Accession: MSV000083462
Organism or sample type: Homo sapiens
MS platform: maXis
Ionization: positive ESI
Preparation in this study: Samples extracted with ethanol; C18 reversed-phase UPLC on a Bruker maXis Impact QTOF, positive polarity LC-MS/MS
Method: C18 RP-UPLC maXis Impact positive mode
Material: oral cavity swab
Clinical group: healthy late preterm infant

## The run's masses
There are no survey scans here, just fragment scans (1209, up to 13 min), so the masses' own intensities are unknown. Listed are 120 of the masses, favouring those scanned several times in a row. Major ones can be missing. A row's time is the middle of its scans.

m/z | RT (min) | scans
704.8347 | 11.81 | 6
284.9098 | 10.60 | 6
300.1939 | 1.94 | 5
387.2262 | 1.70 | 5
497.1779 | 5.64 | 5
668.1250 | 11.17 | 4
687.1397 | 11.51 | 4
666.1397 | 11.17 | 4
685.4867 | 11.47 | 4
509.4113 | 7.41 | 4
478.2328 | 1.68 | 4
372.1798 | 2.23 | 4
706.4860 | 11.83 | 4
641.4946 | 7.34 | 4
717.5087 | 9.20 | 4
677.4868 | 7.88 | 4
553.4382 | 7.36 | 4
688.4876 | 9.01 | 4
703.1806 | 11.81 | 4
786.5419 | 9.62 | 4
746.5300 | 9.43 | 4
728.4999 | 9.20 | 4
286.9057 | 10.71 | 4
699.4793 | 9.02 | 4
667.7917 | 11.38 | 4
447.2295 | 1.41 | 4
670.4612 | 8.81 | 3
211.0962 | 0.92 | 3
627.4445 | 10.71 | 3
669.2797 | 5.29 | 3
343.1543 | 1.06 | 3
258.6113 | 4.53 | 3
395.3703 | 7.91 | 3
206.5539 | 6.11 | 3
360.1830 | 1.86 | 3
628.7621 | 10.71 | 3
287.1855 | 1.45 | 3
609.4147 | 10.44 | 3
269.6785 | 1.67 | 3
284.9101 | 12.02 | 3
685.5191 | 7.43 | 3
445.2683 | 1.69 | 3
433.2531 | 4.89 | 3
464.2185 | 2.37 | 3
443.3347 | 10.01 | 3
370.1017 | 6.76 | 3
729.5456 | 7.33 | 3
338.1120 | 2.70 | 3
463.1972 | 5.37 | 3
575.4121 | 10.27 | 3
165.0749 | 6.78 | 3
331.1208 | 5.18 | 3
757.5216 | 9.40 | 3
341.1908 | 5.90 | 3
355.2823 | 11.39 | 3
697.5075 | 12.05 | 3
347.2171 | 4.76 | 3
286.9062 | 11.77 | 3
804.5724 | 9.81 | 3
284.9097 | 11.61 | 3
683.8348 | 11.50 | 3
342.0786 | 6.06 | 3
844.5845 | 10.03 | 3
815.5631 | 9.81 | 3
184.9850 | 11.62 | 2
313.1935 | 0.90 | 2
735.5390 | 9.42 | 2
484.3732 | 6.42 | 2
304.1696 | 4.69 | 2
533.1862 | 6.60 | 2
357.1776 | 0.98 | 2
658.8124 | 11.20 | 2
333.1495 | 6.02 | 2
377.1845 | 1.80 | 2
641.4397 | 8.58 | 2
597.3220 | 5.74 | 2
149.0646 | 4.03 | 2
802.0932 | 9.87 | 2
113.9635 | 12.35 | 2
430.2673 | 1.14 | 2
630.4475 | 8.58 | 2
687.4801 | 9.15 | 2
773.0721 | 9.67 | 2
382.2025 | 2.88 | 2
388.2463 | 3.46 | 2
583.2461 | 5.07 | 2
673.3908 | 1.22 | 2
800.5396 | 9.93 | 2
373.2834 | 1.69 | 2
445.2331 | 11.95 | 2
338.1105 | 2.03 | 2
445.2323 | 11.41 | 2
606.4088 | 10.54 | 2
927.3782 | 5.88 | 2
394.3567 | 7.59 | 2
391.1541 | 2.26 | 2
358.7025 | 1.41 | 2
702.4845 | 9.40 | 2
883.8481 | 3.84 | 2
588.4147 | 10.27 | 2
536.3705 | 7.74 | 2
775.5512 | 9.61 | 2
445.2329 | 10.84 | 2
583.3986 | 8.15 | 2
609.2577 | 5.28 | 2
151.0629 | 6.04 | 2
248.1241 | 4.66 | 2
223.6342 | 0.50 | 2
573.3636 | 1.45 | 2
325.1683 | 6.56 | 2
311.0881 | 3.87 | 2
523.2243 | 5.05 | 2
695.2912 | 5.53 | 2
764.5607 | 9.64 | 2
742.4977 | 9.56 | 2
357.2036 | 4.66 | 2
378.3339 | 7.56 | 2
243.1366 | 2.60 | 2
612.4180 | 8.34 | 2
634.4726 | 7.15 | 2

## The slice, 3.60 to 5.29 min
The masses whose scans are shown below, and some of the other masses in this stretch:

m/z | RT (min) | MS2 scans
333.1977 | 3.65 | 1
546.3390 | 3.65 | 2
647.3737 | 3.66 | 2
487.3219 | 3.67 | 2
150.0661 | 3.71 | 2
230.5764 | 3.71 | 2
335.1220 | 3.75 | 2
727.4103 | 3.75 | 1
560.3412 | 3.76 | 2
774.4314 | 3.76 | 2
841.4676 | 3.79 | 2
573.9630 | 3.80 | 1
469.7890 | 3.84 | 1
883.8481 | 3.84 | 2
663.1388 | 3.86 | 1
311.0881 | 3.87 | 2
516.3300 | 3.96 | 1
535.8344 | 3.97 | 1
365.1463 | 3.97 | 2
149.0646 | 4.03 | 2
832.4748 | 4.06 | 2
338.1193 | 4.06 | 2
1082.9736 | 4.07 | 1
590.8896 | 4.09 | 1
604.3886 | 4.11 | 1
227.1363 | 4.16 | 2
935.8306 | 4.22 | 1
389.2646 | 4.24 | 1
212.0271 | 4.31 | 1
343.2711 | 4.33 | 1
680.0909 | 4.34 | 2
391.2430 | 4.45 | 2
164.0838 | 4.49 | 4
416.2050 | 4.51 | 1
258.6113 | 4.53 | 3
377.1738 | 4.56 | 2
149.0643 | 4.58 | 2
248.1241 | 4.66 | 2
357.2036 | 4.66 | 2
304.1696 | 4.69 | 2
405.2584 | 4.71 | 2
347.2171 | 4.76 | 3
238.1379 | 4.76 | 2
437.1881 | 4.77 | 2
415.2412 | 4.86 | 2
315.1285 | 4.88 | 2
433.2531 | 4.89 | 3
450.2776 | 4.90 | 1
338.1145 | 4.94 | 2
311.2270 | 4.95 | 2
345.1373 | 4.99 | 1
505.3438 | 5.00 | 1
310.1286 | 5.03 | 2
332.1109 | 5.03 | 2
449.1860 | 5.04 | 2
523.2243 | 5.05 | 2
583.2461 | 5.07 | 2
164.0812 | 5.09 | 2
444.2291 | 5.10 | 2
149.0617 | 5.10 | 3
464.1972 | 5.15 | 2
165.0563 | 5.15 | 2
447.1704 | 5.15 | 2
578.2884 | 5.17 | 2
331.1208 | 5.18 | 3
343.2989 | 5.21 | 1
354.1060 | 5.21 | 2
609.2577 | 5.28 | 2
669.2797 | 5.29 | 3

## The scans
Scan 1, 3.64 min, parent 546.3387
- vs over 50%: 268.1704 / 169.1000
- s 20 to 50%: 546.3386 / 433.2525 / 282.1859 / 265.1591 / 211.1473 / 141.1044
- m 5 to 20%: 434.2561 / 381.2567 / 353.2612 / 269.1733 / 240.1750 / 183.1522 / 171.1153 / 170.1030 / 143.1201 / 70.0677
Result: Fragments with one fitting formula: 143.1201 C7H15N2O+, 141.1044 C7H13N2O+.

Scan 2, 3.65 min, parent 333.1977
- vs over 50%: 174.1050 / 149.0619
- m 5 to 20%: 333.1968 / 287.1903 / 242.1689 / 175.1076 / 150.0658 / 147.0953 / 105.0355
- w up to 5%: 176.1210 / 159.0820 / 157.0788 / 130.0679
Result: Candidate ion formulas, none certain: C14H29N4O3S+ 0.20.

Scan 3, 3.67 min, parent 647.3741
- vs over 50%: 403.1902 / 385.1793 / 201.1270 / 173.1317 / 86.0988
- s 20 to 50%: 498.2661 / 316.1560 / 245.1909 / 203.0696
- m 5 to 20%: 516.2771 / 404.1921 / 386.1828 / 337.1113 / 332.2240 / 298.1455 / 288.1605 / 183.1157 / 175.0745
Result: Candidate ion formulas, none certain: C31H55N2O12+ 0.12.

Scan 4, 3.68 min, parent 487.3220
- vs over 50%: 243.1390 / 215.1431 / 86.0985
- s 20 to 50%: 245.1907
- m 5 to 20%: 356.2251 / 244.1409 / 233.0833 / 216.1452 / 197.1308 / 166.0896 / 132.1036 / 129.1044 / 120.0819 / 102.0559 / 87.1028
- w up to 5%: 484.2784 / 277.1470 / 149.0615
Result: Fragments with one fitting formula: 129.1044 C6H13N2O+, 102.0559 C4H8NO2+, 86.0985 C5H12N+. Commonly read as 86.0985 (leucine or isoleucine immonium), though other structures fit. Candidate ion formulas, none certain: C25H47N2O5S+ 0.11.

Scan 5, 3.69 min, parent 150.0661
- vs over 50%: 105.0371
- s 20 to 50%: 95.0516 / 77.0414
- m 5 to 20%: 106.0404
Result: C7H8N3O+; most likely C7H7N3O as [M+H]+. No structure assigned. Some main peaks are unassigned, so the spectrum may be mixed.

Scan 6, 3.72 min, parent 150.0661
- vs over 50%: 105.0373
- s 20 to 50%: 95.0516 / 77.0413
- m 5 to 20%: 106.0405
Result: C7H8N3O+; most likely C7H7N3O as [M+H]+. No structure assigned. Some main peaks are unassigned, so the spectrum may be mixed.

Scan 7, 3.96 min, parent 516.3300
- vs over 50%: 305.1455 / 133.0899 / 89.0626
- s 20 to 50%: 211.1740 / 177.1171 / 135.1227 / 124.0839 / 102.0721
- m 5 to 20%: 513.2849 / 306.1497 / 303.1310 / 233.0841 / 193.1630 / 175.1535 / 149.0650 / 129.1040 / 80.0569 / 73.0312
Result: No confident match or formula.

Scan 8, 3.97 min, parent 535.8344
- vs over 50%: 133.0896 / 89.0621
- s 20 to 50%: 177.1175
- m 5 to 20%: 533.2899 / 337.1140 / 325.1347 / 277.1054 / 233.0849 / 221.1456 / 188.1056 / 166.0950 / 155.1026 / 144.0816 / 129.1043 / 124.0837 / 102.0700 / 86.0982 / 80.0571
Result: Fragments with one fitting formula: 129.1043 C6H13N2O+, 86.0982 C5H12N+.

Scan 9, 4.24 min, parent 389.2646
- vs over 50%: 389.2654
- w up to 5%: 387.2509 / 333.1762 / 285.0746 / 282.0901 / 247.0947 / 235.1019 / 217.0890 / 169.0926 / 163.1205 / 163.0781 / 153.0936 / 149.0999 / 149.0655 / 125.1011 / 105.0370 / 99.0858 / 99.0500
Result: Ion formula probably C24H37O4+. This scan alone may not settle the call.

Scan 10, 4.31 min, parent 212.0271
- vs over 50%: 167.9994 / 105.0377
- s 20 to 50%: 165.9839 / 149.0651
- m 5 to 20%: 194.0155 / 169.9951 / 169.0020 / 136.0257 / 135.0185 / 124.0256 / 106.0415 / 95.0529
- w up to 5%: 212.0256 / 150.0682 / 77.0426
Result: Precursor loses H2O to 194.0155, C2H6O to 165.9839.

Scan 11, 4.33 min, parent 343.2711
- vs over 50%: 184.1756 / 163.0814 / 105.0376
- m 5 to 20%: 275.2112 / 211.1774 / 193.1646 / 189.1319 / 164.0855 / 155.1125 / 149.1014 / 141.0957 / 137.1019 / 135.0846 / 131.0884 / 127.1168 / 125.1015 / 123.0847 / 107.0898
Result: Precursor loses C5H8 to 275.2112.

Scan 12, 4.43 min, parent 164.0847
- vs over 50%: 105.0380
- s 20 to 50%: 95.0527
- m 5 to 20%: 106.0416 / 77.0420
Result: Candidate ion formulas, none certain: C5H14N3OS+ 0.22.

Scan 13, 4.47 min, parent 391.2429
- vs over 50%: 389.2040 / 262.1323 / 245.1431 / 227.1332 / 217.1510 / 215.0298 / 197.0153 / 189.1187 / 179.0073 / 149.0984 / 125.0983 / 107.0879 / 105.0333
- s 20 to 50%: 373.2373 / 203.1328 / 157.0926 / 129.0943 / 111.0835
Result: Ion formula probably C21H36NaO5+. Another ion of the same compound would help confirm this.

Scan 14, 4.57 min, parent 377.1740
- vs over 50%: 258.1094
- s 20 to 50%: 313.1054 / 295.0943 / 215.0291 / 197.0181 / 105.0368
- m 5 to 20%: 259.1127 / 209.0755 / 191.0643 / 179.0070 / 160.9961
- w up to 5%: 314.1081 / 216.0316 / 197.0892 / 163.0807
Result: Ion formula probably C19H30KO5+. Another ion of the same compound would help confirm this. Some main peaks are unassigned, so the spectrum may be mixed.

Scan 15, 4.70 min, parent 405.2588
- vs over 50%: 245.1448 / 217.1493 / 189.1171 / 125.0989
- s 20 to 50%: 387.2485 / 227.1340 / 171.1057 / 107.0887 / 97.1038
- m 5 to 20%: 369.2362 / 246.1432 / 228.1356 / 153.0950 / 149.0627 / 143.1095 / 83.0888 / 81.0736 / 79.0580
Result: Precursor loses H2O to 387.2485, 2 H2O to 369.2362.

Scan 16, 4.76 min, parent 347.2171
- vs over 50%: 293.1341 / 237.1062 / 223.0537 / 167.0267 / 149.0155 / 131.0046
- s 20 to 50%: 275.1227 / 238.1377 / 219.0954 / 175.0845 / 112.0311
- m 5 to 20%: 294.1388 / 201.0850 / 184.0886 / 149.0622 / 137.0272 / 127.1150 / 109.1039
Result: Ion formula probably C16H31N2O6+. Another ion of the same compound would help confirm this. Some main peaks are unassigned, so the spectrum may be mixed.

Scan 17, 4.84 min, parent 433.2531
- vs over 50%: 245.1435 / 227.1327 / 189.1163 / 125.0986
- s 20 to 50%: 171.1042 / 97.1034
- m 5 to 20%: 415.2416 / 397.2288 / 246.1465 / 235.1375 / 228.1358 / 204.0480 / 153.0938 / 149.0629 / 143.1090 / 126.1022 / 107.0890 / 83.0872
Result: Precursor loses H2O to 415.2416. Fragments with one fitting formula: 83.0872 C6H11+.

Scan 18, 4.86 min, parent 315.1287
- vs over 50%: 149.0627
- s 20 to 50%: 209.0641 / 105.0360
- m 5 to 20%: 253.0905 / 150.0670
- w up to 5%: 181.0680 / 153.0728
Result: Candidate ion formulas, none certain: C16H19N4OS+ 0.34.

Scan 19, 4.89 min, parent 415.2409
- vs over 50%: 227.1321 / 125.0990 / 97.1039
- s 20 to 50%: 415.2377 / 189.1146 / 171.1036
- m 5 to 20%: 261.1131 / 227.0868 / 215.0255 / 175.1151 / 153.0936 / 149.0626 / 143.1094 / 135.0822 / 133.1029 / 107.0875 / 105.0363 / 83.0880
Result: Fragments with one fitting formula: 107.0875 C8H11+.

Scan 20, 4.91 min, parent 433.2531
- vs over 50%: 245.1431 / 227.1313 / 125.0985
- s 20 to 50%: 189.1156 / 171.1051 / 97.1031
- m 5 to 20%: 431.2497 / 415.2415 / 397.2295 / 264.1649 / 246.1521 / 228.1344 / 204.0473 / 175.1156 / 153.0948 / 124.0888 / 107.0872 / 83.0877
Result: Precursor loses H2O to 415.2415, 2 H2O to 397.2295. Fragments with one fitting formula: 107.0872 C8H11+, 97.1031 C7H13+.

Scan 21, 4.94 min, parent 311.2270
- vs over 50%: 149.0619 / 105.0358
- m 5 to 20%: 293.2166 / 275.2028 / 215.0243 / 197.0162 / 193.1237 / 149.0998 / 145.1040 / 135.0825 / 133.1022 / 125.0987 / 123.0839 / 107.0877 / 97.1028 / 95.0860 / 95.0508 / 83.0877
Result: Precursor loses H2O to 293.2166. Fragments with one fitting formula: 107.0877 C8H11+, 97.1028 C7H13+.

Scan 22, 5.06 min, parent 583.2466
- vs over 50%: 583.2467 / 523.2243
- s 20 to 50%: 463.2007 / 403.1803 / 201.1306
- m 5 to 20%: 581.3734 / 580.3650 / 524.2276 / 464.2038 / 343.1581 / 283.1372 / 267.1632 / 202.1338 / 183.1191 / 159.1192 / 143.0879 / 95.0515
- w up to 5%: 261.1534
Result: Ion formula probably C28H39O13+. This scan alone may not settle the call.
Assigned peaks: 583.2467: C28H39O13+ (precursor) | 523.2243: C26H35O11+ (C2H4O2 lost) | 463.2007: C24H31O9+ | 283.1372: C11H23O8+ | 183.1191: C14H15+

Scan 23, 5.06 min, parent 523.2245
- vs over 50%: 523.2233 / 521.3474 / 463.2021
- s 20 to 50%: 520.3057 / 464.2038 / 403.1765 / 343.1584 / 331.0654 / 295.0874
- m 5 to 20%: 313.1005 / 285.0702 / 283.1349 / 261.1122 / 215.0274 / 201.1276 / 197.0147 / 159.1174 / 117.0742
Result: Precursor loses C2H4O2 to 463.2021, C6H12O6 to 343.1584.

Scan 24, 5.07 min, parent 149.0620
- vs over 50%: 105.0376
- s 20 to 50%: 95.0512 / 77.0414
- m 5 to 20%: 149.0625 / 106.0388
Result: Fragments with one fitting formula: 95.0512 C6H7O+. Candidate ion formulas, none certain: C6H13O2S+ 0.31.

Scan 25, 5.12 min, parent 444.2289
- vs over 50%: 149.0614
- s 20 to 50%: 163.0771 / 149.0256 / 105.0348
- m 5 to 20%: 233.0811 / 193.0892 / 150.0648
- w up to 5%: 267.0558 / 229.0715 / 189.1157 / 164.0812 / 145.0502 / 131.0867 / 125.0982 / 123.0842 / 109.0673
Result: Ion formula probably C21H34NO9+. This scan alone may not settle the call.
Assigned peaks: 233.0811: C13H13O4+ | 163.0771: C10H11O2+ | 149.0614: C9H9O2+ | 145.0502: C6H9O4+ | 131.0867: C10H11+ | 105.0348: C7H5O+

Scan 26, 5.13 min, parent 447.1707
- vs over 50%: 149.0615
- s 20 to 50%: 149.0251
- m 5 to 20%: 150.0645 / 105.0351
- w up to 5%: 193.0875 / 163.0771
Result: Ion formula probably C23H27O9+. Another ion of the same compound would help confirm this.
Assigned peaks: 149.0615: C9H9O2+ | 149.0251: C8H5O3+ | 105.0351: C7H5O+

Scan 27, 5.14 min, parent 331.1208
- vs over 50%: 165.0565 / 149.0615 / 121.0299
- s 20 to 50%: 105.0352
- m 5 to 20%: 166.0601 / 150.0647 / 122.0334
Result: C18H19O6+; most likely C18H18O6 as [M+H]+. No structure assigned. Class: Benzene and substituted derivatives. This scan alone may not settle the call.
Candidates for C18H18O6 [M+H]+, with the chance of each: O=C(OCCOCCOC(=O)c1ccc(O)cc1)c1ccccc1 (in silico) 0.15 | O=C(OCCOCCOC(=O)c1ccccc1O)c1ccccc1 (in silico) 0.06 | something else 0.79
Assigned peaks: 165.0565: C9H9O3+ | 149.0615: C9H9O2+ | 121.0299: C7H5O2+ | 105.0352: C7H5O+

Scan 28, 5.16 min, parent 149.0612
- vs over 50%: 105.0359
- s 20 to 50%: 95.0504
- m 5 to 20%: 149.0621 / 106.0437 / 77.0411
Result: Composition C9H9O2+; not identified further. This scan alone may not settle the call. Some main peaks are unassigned, so the spectrum may be mixed.

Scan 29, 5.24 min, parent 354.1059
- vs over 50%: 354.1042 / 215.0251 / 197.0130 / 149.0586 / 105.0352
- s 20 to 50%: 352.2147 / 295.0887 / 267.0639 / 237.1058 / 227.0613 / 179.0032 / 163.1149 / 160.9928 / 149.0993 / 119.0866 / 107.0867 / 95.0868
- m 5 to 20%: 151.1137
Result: Fragments with one fitting formula: 151.1137 C10H15O+, 107.0867 C8H11+, 95.0868 C7H11+.

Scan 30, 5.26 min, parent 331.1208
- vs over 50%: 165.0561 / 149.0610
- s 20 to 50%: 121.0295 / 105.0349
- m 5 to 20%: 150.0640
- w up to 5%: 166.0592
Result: C18H19O6+; most likely C18H18O6 as [M+H]+. No structure assigned. This scan alone may not settle the call.
Candidates for C18H18O6 [M+H]+, with the chance of each: O=C(OCCOCCOC(=O)c1ccc(O)cc1)c1ccccc1 (in silico) 0.14 | O=C(OCCOCCOC(=O)c1ccccc1O)c1ccccc1 (in silico) 0.05 | something else 0.81
Assigned peaks: 165.0561: C9H9O3+ | 149.0610: C9H9O2+ | 121.0295: C7H5O2+ | 105.0349: C7H5O+

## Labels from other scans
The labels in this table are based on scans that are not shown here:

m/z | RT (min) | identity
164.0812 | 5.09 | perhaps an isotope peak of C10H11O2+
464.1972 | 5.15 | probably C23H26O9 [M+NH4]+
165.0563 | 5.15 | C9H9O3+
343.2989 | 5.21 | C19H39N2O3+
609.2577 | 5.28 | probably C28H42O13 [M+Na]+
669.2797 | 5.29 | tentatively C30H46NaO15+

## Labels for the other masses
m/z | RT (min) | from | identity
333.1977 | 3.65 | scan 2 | unassigned
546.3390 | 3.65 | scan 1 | unassigned
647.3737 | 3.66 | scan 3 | unassigned
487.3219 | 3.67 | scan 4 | unassigned
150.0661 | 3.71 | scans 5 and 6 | probably C7H7N3O [M+H]+ (the spectrum may be mixed)
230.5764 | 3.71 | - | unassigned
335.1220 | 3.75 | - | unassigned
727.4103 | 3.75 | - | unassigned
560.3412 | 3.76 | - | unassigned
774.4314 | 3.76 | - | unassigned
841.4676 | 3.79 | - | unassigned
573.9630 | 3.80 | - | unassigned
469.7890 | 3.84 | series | probably an ethoxylated polymer, one of a series 44.026 Da apart in neutral mass
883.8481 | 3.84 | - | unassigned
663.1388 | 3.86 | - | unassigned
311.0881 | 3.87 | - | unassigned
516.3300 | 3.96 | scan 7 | unassigned
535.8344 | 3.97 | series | probably an ethoxylated polymer, one of a series 44.026 Da apart in neutral mass
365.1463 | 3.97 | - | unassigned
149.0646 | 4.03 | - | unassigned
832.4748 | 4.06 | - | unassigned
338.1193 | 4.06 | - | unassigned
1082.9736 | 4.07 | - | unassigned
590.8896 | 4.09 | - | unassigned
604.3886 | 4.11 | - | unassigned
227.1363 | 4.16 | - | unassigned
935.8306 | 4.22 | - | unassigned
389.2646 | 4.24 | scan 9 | tentatively C24H37O4+
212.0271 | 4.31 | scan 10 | unassigned
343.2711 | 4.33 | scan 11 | unassigned
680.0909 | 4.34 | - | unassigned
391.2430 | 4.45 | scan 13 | tentatively C21H36NaO5+
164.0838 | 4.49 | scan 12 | unassigned
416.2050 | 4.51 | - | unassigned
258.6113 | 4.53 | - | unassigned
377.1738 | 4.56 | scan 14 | tentatively C19H30KO5+ (the spectrum may be mixed)
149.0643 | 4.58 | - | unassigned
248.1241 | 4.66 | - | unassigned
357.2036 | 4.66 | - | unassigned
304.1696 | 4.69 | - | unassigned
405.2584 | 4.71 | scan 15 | unassigned
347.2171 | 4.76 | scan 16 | tentatively C16H31N2O6+ (the spectrum may be mixed)
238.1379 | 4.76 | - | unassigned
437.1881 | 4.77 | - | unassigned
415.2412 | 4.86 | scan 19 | unassigned
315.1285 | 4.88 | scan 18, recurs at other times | unassigned (perhaps background, or a peak's tail)
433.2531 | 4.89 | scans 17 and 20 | unassigned
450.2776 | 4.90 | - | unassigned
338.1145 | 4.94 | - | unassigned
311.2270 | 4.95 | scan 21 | unassigned
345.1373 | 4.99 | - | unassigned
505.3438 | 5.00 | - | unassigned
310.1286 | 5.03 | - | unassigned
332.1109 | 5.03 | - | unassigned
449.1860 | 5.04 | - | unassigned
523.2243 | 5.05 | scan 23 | unassigned
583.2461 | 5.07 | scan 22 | tentatively C28H39O13+
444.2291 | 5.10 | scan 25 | tentatively C21H34NO9+
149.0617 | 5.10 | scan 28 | probably C9H9O2+ (the spectrum may be mixed)
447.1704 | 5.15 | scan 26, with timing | probably [M+H]+ of the molecule that gives 464.1972 (C23H26O9)
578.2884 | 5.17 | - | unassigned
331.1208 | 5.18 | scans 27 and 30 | probably C18H18O6 [M+H]+
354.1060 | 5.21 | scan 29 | unassigned

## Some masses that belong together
- At 5.15 min, 2 masses probably come from one molecule, C23H26O9: 464.1972 [M+NH4]+ and 447.1704 [M+H]+.